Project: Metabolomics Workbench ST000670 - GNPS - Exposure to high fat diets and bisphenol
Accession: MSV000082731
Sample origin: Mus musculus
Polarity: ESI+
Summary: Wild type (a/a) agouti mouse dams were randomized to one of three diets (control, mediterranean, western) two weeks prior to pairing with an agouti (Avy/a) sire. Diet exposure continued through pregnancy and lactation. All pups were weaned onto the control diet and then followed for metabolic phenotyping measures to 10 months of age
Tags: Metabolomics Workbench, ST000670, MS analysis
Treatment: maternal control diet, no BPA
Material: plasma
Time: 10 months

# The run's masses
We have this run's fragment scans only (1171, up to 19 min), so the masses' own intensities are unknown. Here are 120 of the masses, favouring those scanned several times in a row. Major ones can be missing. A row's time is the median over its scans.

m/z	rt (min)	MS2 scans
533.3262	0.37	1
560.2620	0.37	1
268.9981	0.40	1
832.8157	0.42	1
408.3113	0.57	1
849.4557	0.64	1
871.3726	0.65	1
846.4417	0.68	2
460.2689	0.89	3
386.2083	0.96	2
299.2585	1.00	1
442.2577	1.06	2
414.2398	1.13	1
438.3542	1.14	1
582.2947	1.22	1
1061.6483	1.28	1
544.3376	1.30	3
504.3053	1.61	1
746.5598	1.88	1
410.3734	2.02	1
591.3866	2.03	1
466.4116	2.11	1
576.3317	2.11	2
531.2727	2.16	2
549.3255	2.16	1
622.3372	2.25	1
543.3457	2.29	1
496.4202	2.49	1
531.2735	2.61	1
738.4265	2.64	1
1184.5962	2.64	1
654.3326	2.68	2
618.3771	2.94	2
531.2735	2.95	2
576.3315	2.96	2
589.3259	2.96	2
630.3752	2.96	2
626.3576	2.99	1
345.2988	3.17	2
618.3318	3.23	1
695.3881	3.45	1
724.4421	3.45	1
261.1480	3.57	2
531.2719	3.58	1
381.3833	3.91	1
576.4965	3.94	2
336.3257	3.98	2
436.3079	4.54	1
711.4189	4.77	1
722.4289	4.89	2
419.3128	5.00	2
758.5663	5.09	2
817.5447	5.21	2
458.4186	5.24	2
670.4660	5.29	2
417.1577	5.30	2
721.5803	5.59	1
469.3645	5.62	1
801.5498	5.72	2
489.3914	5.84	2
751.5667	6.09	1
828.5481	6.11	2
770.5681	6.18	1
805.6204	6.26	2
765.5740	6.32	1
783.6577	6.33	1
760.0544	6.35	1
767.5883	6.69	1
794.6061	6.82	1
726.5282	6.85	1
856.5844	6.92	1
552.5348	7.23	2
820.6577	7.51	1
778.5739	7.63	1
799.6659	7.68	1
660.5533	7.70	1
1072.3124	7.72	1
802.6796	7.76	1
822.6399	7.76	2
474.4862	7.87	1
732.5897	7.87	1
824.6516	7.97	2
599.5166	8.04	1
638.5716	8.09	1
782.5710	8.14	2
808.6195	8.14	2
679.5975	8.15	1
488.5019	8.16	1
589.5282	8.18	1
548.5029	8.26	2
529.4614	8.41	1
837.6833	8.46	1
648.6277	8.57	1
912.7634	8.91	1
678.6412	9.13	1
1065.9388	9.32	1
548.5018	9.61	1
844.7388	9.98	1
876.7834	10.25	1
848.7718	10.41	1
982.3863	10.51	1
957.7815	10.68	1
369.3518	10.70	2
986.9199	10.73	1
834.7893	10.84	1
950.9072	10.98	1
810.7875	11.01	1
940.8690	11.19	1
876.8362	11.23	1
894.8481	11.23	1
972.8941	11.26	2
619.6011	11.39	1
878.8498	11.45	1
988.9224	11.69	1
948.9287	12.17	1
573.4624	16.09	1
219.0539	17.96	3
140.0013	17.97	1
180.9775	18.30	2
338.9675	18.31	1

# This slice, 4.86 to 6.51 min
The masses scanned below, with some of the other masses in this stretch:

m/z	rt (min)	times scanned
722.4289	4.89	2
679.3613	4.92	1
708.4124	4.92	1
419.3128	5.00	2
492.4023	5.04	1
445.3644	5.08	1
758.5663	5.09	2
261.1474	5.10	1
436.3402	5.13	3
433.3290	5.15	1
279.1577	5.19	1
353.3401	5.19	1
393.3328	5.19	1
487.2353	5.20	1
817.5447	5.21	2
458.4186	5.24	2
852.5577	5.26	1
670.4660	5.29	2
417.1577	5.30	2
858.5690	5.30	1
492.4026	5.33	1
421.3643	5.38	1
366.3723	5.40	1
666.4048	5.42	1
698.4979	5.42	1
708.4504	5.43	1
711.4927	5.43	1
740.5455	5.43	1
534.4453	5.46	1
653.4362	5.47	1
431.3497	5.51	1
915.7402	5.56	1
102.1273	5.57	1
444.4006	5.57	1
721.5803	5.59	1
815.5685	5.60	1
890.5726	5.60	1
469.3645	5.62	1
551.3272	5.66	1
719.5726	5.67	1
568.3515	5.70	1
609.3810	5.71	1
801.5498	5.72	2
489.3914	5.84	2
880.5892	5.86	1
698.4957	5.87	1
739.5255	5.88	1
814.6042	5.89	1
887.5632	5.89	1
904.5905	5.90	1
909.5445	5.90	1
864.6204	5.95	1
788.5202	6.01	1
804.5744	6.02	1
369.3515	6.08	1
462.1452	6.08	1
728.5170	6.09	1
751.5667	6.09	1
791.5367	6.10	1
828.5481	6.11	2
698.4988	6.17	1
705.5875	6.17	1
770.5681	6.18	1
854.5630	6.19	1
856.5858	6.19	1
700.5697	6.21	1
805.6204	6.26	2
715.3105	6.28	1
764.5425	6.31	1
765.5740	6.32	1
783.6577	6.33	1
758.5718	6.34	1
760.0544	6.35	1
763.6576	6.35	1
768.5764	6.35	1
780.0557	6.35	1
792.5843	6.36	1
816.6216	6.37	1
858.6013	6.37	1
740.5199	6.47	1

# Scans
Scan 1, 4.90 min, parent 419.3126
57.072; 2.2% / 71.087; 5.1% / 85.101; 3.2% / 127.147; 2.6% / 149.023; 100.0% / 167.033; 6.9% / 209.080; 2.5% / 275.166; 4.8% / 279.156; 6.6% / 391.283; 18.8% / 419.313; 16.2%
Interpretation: Best ion formula, uncertain: C24H44NaO4+.

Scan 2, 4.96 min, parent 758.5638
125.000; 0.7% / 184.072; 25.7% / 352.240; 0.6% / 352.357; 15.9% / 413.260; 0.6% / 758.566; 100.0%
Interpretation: Tentatively the lipid PC 34:2 (C42H80NO8P, [M+H]+). This scan alone may not settle the call.
Annotated peaks: 758.566 precursor; 352.357 C23H46NO+; 184.072 C5H15NO4P+

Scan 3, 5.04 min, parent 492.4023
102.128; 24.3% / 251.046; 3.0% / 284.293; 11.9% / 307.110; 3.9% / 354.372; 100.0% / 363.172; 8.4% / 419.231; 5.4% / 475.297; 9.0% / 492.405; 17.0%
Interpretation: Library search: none. Ranked ion formulas (unconfirmed): C30H54NO4+ 0.22. By mass alone: 102.128 C6H16N+.

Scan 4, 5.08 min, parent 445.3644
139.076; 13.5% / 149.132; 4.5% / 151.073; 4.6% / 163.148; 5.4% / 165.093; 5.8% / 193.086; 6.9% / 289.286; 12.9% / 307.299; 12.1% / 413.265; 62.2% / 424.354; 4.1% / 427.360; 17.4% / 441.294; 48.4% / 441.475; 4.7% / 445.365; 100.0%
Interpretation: Best ion formula, uncertain: C29H49O3+. This scan alone may not settle the call.

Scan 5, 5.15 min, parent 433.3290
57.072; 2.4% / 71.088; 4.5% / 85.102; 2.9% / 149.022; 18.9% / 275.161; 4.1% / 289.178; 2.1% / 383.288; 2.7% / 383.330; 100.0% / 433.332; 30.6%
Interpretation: The ion is C27H45O4+. This scan alone may not settle the call.

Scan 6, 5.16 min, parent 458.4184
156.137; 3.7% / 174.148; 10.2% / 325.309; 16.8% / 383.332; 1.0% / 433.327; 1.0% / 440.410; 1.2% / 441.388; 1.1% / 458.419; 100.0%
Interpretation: The ion is C27H56NO4+. This scan alone may not settle the call.
Annotated peaks: 458.419 precursor; 440.410 C27H54NO3+ loss of H2O; 325.309 C21H41O2+ loss of C6H15NO2; 174.148 C9H20NO2+; 156.137 C9H18NO+

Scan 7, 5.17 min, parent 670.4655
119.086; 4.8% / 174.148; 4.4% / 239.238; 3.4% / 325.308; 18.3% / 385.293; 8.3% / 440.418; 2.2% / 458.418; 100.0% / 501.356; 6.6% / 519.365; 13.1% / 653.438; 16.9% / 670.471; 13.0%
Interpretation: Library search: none. Ranked ion formulas (unconfirmed): C40H64NO7+ 0.52; C35H64N3O9+ 0.11. Assuming C40H64NO7+: assigned ions: 653.438 C40H61O7+, 519.365 C31H51O6+, 501.356 C31H49O5+, 458.418 C27H56NO4+, 385.293 C22H41O5+, 325.308 C21H41O2+, 174.148 C9H20NO2+, 119.086 C9H11+. Neutral losses: NH3 to 653.438.

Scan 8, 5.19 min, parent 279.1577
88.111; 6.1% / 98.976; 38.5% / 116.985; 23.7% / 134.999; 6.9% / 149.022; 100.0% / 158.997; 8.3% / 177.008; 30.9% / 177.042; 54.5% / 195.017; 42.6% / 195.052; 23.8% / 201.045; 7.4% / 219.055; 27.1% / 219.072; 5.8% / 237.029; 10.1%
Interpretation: The ion is C16H23O4+. Some main peaks are unassigned, so the spectrum may be mixed.

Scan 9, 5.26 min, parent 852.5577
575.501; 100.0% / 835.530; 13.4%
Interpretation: Likely formula C43H79O13P ([M+NH4]+, ion C43H83NO13P+). Likely class: Glycerophospholipids.
Annotated peaks: 835.530 C43H80O13P+ loss of NH3; 575.501 C37H67O4+

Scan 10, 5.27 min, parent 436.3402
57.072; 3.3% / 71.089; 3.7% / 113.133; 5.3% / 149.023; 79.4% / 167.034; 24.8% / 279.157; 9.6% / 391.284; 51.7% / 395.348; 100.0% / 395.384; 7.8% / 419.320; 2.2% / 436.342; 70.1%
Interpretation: Likely formula C26H42O4 ([M+NH4]+, ion C26H46NO4+). Likely class: Benzene and substituted derivatives.
Annotated peaks: 436.342 precursor; 391.284 C24H39O4+ loss of C2H7N; 279.157 C16H23O4+ loss of C10H23N; 167.034 C8H7O4+; 149.023 C8H5O3+; 113.133 C8H17+

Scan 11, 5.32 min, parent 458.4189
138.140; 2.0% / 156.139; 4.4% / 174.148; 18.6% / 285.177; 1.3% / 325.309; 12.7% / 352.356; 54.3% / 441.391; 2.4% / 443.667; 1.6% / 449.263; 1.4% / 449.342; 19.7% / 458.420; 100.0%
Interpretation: Best ion formula, uncertain: C27H56NO4+. This scan alone may not settle the call.
Annotated peaks: 458.420 precursor; 441.391 C27H53O4+ loss of NH3; 352.356 C23H46NO+ loss of C4H10O3; 325.309 C21H41O2+ loss of C6H15NO2; 174.148 C9H20NO2+; 156.139 C9H18NO+

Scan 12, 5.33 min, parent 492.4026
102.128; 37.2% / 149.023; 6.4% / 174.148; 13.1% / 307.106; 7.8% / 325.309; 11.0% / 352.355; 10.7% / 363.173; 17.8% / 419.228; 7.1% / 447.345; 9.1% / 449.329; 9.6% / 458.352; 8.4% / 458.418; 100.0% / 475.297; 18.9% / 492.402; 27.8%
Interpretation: Best ion formula, uncertain: C30H54NO4+. This scan alone may not settle the call. Some main peaks are unassigned, so the spectrum may be mixed.

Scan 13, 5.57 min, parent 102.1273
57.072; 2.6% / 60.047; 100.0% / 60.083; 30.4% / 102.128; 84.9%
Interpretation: Best ion formula, uncertain: C6H16N+. Some main peaks are unassigned, so the spectrum may be mixed.

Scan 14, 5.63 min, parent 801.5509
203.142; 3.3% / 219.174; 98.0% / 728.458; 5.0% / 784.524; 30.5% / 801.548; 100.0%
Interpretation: [M+NH4]+ of C48H69N3O6; best candidate, uncertain: Irganox 3114, CC(C)(C)c1cc(Cn2c(=O)n(Cc3cc(C(C)(C)C)c(O)c(C(C)(C)C)c3)c(=O)n(Cc3cc(C(C)(C)C)c(O)c(C(C)(C)C)c3)c2=O)cc(C(C)(C)C)c1O. Likely class: Benzene and substituted derivatives.
Chance of each structure for C48H69N3O6 [M+NH4]+: Irganox 3114, CC(C)(C)c1cc(Cn2c(=O)n(Cc3cc(C(C)(C)C)c(O)c(C(C)(C)C)c3)c(=O)n(Cc3cc(C(C)(C)C)c(O)c(C(C)(C)C)c3)c2=O)cc(C(C)(C)C)c1O 66%; none of these 34%
Annotated peaks: 801.548 precursor; 784.524 C48H70N3O6+ loss of NH3; 728.458 C44H62N3O6+ loss of C4H11N; 219.174 C15H23O+

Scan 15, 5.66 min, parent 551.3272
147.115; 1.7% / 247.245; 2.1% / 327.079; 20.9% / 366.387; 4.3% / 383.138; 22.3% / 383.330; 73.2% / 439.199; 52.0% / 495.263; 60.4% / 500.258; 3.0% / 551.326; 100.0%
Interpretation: [M+H]+ of C34H47O4P; best candidate, uncertain: bis(2,4-ditert-butylphenyl) phenyl phosphate, CC(C)(C)c1ccc(OP(=O)(Oc2ccccc2)Oc2ccc(C(C)(C)C)cc2C(C)(C)C)c(C(C)(C)C)c1. Likely class: Organic phosphoric acids and derivatives.
Chance of each structure for C34H47O4P [M+H]+: bis(2,4-ditert-butylphenyl) phenyl phosphate, CC(C)(C)c1ccc(OP(=O)(Oc2ccccc2)Oc2ccc(C(C)(C)C)cc2C(C)(C)C)c(C(C)(C)C)c1 52%; none of these 48%
Annotated peaks: 551.326 precursor; 495.263 C30H40O4P+ loss of C4H8; 383.330 C27H43O+ loss of C7H5O3P; 383.138 C22H24O4P+ loss of C12H24; 327.079 C18H16O4P+

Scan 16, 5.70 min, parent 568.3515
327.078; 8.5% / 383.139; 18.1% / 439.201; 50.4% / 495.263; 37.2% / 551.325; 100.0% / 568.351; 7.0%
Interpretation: Elutes with scan 15, and together they fit one molecule, C34H47O4P, as [M+H]+ there and [M+NH4]+ here. That would make the ion C34H51NO4P+.
Chance of each structure for C34H47O4P [M+NH4]+: bis(2,4-ditert-butylphenyl) phenyl phosphate, CC(C)(C)c1ccc(OP(=O)(Oc2ccccc2)Oc2ccc(C(C)(C)C)cc2C(C)(C)C)c(C(C)(C)C)c1 22%; CC(C)(C)c1ccc(OP(=O)(Oc2ccc(C(C)(C)C)cc2)Oc2ccc(C(C)(C)C)cc2C(C)(C)C)cc1 (in silico) 12%; none of these 66%
Annotated peaks: 568.351 precursor; 551.325 C34H48O4P+ loss of NH3; 495.263 C30H40O4P+ loss of C4H11N; 439.201 C26H32O4P+ loss of C8H19N; 383.139 C22H24O4P+ loss of C12H27N; 327.078 C18H16O4P+

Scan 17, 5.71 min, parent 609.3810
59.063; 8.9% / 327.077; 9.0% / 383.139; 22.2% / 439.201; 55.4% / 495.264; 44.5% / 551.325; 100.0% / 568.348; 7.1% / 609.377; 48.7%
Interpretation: Best ion formula, uncertain: C36H54N2O4P+. This ion alone may not settle the call.
Annotated peaks: 609.377 precursor; 551.325 C34H48O4P+ loss of C2H6N2; 495.264 C30H40O4P+ loss of C6H14N2; 439.201 C26H32O4P+ loss of C10H22N2; 383.139 C22H24O4P+

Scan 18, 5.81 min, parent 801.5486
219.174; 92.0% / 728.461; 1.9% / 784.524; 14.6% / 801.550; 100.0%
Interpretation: [M+NH4]+ of C48H69N3O6; best candidate, uncertain: Irganox 3114, CC(C)(C)c1cc(Cn2c(=O)n(Cc3cc(C(C)(C)C)c(O)c(C(C)(C)C)c3)c(=O)n(Cc3cc(C(C)(C)C)c(O)c(C(C)(C)C)c3)c2=O)cc(C(C)(C)C)c1O. Likely class: Benzene and substituted derivatives.
Chance of each structure for C48H69N3O6 [M+NH4]+: Irganox 3114, CC(C)(C)c1cc(Cn2c(=O)n(Cc3cc(C(C)(C)C)c(O)c(C(C)(C)C)c3)c(=O)n(Cc3cc(C(C)(C)C)c(O)c(C(C)(C)C)c3)c2=O)cc(C(C)(C)C)c1O 65%; none of these 35%
Annotated peaks: 801.550 precursor; 784.524 C48H70N3O6+ loss of NH3; 219.174 C15H23O+

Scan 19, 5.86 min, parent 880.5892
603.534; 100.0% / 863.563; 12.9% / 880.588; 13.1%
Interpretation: Likely formula C45H83O13P ([M+NH4]+, ion C45H87NO13P+). Likely class: Glycerophospholipids.
Annotated peaks: 880.588 precursor; 863.563 C45H84O13P+ loss of NH3; 603.534 C39H71O4+

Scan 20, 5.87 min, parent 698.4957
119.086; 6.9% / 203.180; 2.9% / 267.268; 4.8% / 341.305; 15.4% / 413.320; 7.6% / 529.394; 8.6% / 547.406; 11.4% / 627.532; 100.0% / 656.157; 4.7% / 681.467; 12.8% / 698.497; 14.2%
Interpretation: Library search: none. No confident formula. Neutral losses: NH3 to 681.467. By mass alone: 119.086 C9H11+.

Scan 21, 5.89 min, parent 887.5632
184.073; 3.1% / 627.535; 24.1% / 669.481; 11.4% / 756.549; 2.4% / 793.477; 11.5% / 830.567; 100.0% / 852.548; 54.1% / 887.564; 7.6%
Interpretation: Likely formula C47H83O13P ([M+H]+, ion C47H84O13P+). Likely class: Glycerophospholipids. This scan alone may not settle the call.
Annotated peaks: 887.564 precursor; 852.548 C47H81O11P+•; 830.567 C45H83O11P+•; 627.535 C41H71O4+

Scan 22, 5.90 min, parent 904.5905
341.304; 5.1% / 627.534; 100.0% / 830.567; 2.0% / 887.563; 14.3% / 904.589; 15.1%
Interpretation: Elutes with scan 21, and together they fit one molecule, C47H83O13P, as [M+H]+ there and [M+NH4]+ here. phosphatidylinositol; PI 38:4; C47H83O13P; [M+NH4]+. Only the total of carbons and double bonds is known.
Annotated peaks: 904.589 precursor; 887.563 C47H84O13P+ loss of NH3; 627.534 C41H71O4+; 341.304 C21H41O3+

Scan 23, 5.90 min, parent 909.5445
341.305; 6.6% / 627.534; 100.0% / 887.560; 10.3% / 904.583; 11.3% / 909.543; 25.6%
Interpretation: Elutes with scan 22, and together they fit one molecule, C47H83O13P, as [M+NH4]+ there and [M+Na]+ here. [M+Na]+ of PI 38:4, C47H83O13P. This ion alone may not settle the call.
Annotated peaks: 909.543 precursor; 341.305 C21H41O3+

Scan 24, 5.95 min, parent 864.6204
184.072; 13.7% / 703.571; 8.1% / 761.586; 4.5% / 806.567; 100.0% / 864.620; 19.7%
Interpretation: Tentatively the lipid Hex2Cer 34:1;O2 (C46H87NO13, [M+H]+). What was isolated is the M+2 isotope of that ion.

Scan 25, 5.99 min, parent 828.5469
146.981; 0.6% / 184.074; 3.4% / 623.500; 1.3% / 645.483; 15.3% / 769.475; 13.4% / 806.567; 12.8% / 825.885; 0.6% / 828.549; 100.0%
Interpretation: Likely formula C46H80NO8P ([M+Na]+, ion C46H80NNaO8P+). Likely class: Glycerophospholipids.
Annotated peaks: 828.549 precursor; 769.475 C43H71NaO8P+ loss of C3H9N

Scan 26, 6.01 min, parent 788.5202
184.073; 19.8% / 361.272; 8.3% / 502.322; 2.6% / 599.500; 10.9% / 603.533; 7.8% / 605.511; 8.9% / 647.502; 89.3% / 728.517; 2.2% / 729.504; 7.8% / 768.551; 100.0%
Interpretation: The ion is C45H75NO8P+. Likely class: Glycerophospholipids.
Annotated peaks: 647.502 C43H67O4+ loss of C2H8NO4P; 605.511 C38H69O5+ loss of C7H6NO3P; 603.533 C39H71O4+ loss of C6H4NO4P; 599.500 C39H67O4+ loss of C6H8NO4P; 361.272 C23H37O3+; 184.073 C5H15NO4P+

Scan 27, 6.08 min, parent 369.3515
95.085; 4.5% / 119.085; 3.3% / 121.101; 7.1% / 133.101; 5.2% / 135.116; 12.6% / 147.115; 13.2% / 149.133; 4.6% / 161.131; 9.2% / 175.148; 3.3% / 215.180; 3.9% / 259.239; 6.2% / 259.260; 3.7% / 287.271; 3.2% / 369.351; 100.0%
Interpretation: The ion is C27H45+. Likely class: Steroids and steroid derivatives.
Annotated peaks: 369.351 precursor; 215.180 C16H23+ loss of C11H22; 175.148 C13H19+ loss of C14H26; 161.131 C12H17+; 149.133 C11H17+; 135.116 C10H15+; 133.101 C10H13+; 121.101 C9H13+; 119.085 C9H11+; 95.085 C7H11+

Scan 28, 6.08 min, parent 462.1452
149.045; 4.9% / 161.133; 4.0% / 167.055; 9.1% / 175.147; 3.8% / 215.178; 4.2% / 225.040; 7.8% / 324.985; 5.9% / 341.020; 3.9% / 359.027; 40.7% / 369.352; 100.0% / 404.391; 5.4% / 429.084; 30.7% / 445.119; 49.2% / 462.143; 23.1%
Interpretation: Reads as siloxane background ion.

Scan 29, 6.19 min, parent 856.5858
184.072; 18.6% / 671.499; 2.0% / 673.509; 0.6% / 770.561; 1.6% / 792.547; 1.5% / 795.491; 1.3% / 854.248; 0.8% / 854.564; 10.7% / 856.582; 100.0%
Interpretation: Level 3: PC 42:9 | C50H82NO8P | [M+H]+.
Annotated peaks: 856.582 precursor; 184.072 C5H15NO4P+

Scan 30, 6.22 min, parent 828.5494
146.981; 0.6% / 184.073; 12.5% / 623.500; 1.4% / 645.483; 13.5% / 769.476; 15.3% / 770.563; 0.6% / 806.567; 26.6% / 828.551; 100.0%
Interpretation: Best ion formula, uncertain: C46H80NNaO8P+. Likely class: Glycerophospholipids.
Annotated peaks: 828.551 precursor; 769.476 C43H71NaO8P+ loss of C3H9N

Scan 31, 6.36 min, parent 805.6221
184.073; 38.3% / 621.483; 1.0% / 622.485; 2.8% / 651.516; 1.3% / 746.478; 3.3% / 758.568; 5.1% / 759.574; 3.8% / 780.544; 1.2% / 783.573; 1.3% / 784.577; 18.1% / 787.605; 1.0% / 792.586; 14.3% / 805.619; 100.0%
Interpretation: Probably SM 42:6;O2, C47H85N2O6P, as [M+H]+. This scan alone may not settle the call.
Annotated peaks: 805.619 precursor; 758.568 C45H79N2O5P+•; 184.073 C5H15NO4P+

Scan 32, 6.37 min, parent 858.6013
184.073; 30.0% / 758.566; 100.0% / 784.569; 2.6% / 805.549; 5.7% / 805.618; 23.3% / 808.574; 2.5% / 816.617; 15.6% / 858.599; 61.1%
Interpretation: [M+H]+ of PC 42:8, C50H84NO8P.
Annotated peaks: 858.599 precursor; 805.549 C50H78O6P+ loss of 2 H2O + NH3; 184.073 C5H15NO4P+

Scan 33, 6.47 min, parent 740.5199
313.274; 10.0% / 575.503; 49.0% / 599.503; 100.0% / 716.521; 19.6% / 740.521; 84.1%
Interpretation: PE 36:4, C41H74NO8P, [M+H]+; phosphatidylethanolamine by its class-specific fragments. Sum composition; the individual chains are not resolved.
Annotated peaks: 740.521 precursor; 599.503 C39H67O4+ loss of C2H8NO4P; 575.503 C37H67O4+ loss of C4H8NO4P; 313.274 C19H37O3+

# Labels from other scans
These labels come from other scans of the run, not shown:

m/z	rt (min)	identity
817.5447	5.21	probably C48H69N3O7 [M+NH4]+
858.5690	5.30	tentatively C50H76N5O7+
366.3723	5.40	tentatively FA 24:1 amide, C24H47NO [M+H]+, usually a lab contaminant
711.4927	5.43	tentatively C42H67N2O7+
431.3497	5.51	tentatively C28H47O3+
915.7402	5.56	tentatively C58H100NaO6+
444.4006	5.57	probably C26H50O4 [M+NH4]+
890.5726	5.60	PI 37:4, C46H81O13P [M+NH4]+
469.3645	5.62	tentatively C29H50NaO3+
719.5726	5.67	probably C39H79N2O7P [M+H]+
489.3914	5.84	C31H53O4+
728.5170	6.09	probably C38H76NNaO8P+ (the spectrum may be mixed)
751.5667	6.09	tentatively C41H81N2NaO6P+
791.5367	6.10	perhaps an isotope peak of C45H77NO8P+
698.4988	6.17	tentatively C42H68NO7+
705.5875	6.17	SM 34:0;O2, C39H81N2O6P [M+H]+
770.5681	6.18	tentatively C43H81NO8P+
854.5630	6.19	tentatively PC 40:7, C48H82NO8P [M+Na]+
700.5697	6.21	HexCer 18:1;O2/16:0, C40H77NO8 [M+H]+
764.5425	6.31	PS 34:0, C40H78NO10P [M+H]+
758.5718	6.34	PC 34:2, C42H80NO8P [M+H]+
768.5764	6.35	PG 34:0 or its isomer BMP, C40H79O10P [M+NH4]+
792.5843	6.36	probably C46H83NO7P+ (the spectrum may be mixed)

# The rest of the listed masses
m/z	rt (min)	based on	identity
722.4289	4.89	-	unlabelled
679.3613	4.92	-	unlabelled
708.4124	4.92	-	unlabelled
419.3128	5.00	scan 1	tentatively C24H44NaO4+
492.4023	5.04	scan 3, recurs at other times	unlabelled (perhaps background, or a peak's tail)
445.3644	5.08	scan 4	tentatively C29H49O3+
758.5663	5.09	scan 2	tentatively PC 34:2, C42H80NO8P [M+H]+
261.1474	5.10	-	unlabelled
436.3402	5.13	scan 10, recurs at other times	probably C26H42O4 [M+NH4]+ (perhaps background, or a peak's tail)
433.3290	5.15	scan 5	probably C27H45O4+
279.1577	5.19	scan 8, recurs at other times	probably C16H23O4+ (the spectrum may be mixed) (perhaps background, or a peak's tail)
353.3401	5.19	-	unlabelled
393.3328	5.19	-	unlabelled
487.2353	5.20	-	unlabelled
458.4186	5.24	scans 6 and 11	probably C27H56NO4+
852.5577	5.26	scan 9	probably C43H79O13P [M+NH4]+
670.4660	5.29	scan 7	unlabelled
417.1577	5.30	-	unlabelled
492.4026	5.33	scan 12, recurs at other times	tentatively C30H54NO4+ (the spectrum may be mixed) (perhaps background, or a peak's tail)
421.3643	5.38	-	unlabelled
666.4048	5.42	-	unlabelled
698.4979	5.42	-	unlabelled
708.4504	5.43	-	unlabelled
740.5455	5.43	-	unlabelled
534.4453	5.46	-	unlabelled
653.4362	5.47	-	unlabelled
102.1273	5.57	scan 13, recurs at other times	tentatively C6H16N+ (the spectrum may be mixed) (perhaps background, or a peak's tail)
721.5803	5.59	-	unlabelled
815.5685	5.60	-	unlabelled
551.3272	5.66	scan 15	tentatively bis(2,4-ditert-butylphenyl) phenyl phosphate, C34H47O4P [M+H]+, usually a lab contaminant
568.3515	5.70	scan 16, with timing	probably [M+NH4]+ of the molecule that gives 551.3272 (tentatively bis(2,4-ditert-butylphenyl) phenyl phosphate), usually a lab contaminant
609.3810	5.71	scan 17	tentatively C36H54N2O4P+
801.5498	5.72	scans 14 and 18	tentatively Irganox 3114, C48H69N3O6 [M+NH4]+, usually a lab contaminant
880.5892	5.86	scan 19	probably C45H83O13P [M+NH4]+
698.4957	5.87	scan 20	unlabelled
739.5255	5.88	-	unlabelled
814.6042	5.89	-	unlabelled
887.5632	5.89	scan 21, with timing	probably [M+H]+ of the molecule that gives 904.5905 (PI 38:4)
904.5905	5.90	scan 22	PI 38:4, C47H83O13P [M+NH4]+
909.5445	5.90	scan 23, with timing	probably [M+Na]+ of the molecule that gives 904.5905 (PI 38:4)
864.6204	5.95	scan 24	perhaps an isotope peak of C46H88NO13+
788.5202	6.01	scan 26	C45H75NO8P+
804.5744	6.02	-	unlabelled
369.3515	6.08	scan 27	C27H45+
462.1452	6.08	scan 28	probably a siloxane background ion
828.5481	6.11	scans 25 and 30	probably C46H80NO8P [M+Na]+
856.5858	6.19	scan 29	PC 42:9, C50H82NO8P [M+H]+
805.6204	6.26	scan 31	likely SM 42:6;O2, C47H85N2O6P [M+H]+
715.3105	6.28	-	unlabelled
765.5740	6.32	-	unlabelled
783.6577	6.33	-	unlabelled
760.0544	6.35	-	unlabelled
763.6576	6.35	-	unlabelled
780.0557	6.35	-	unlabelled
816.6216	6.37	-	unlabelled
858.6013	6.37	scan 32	PC 42:8, C50H84NO8P [M+H]+
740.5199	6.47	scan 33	PE 36:4, C41H74NO8P [M+H]+

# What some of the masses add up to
- At 5.66 min, 2 masses probably come from one molecule, tentatively bis(2,4-ditert-butylphenyl) phenyl phosphate (C34H47O4P), usually a lab contaminant: 551.3272 [M+H]+ and 568.3515 [M+NH4]+.
- At 5.90 min, 3 masses probably come from one molecule, PI 38:4 (C47H83O13P): 904.5905 [M+NH4]+, 887.5632 [M+H]+ and 909.5445 [M+Na]+.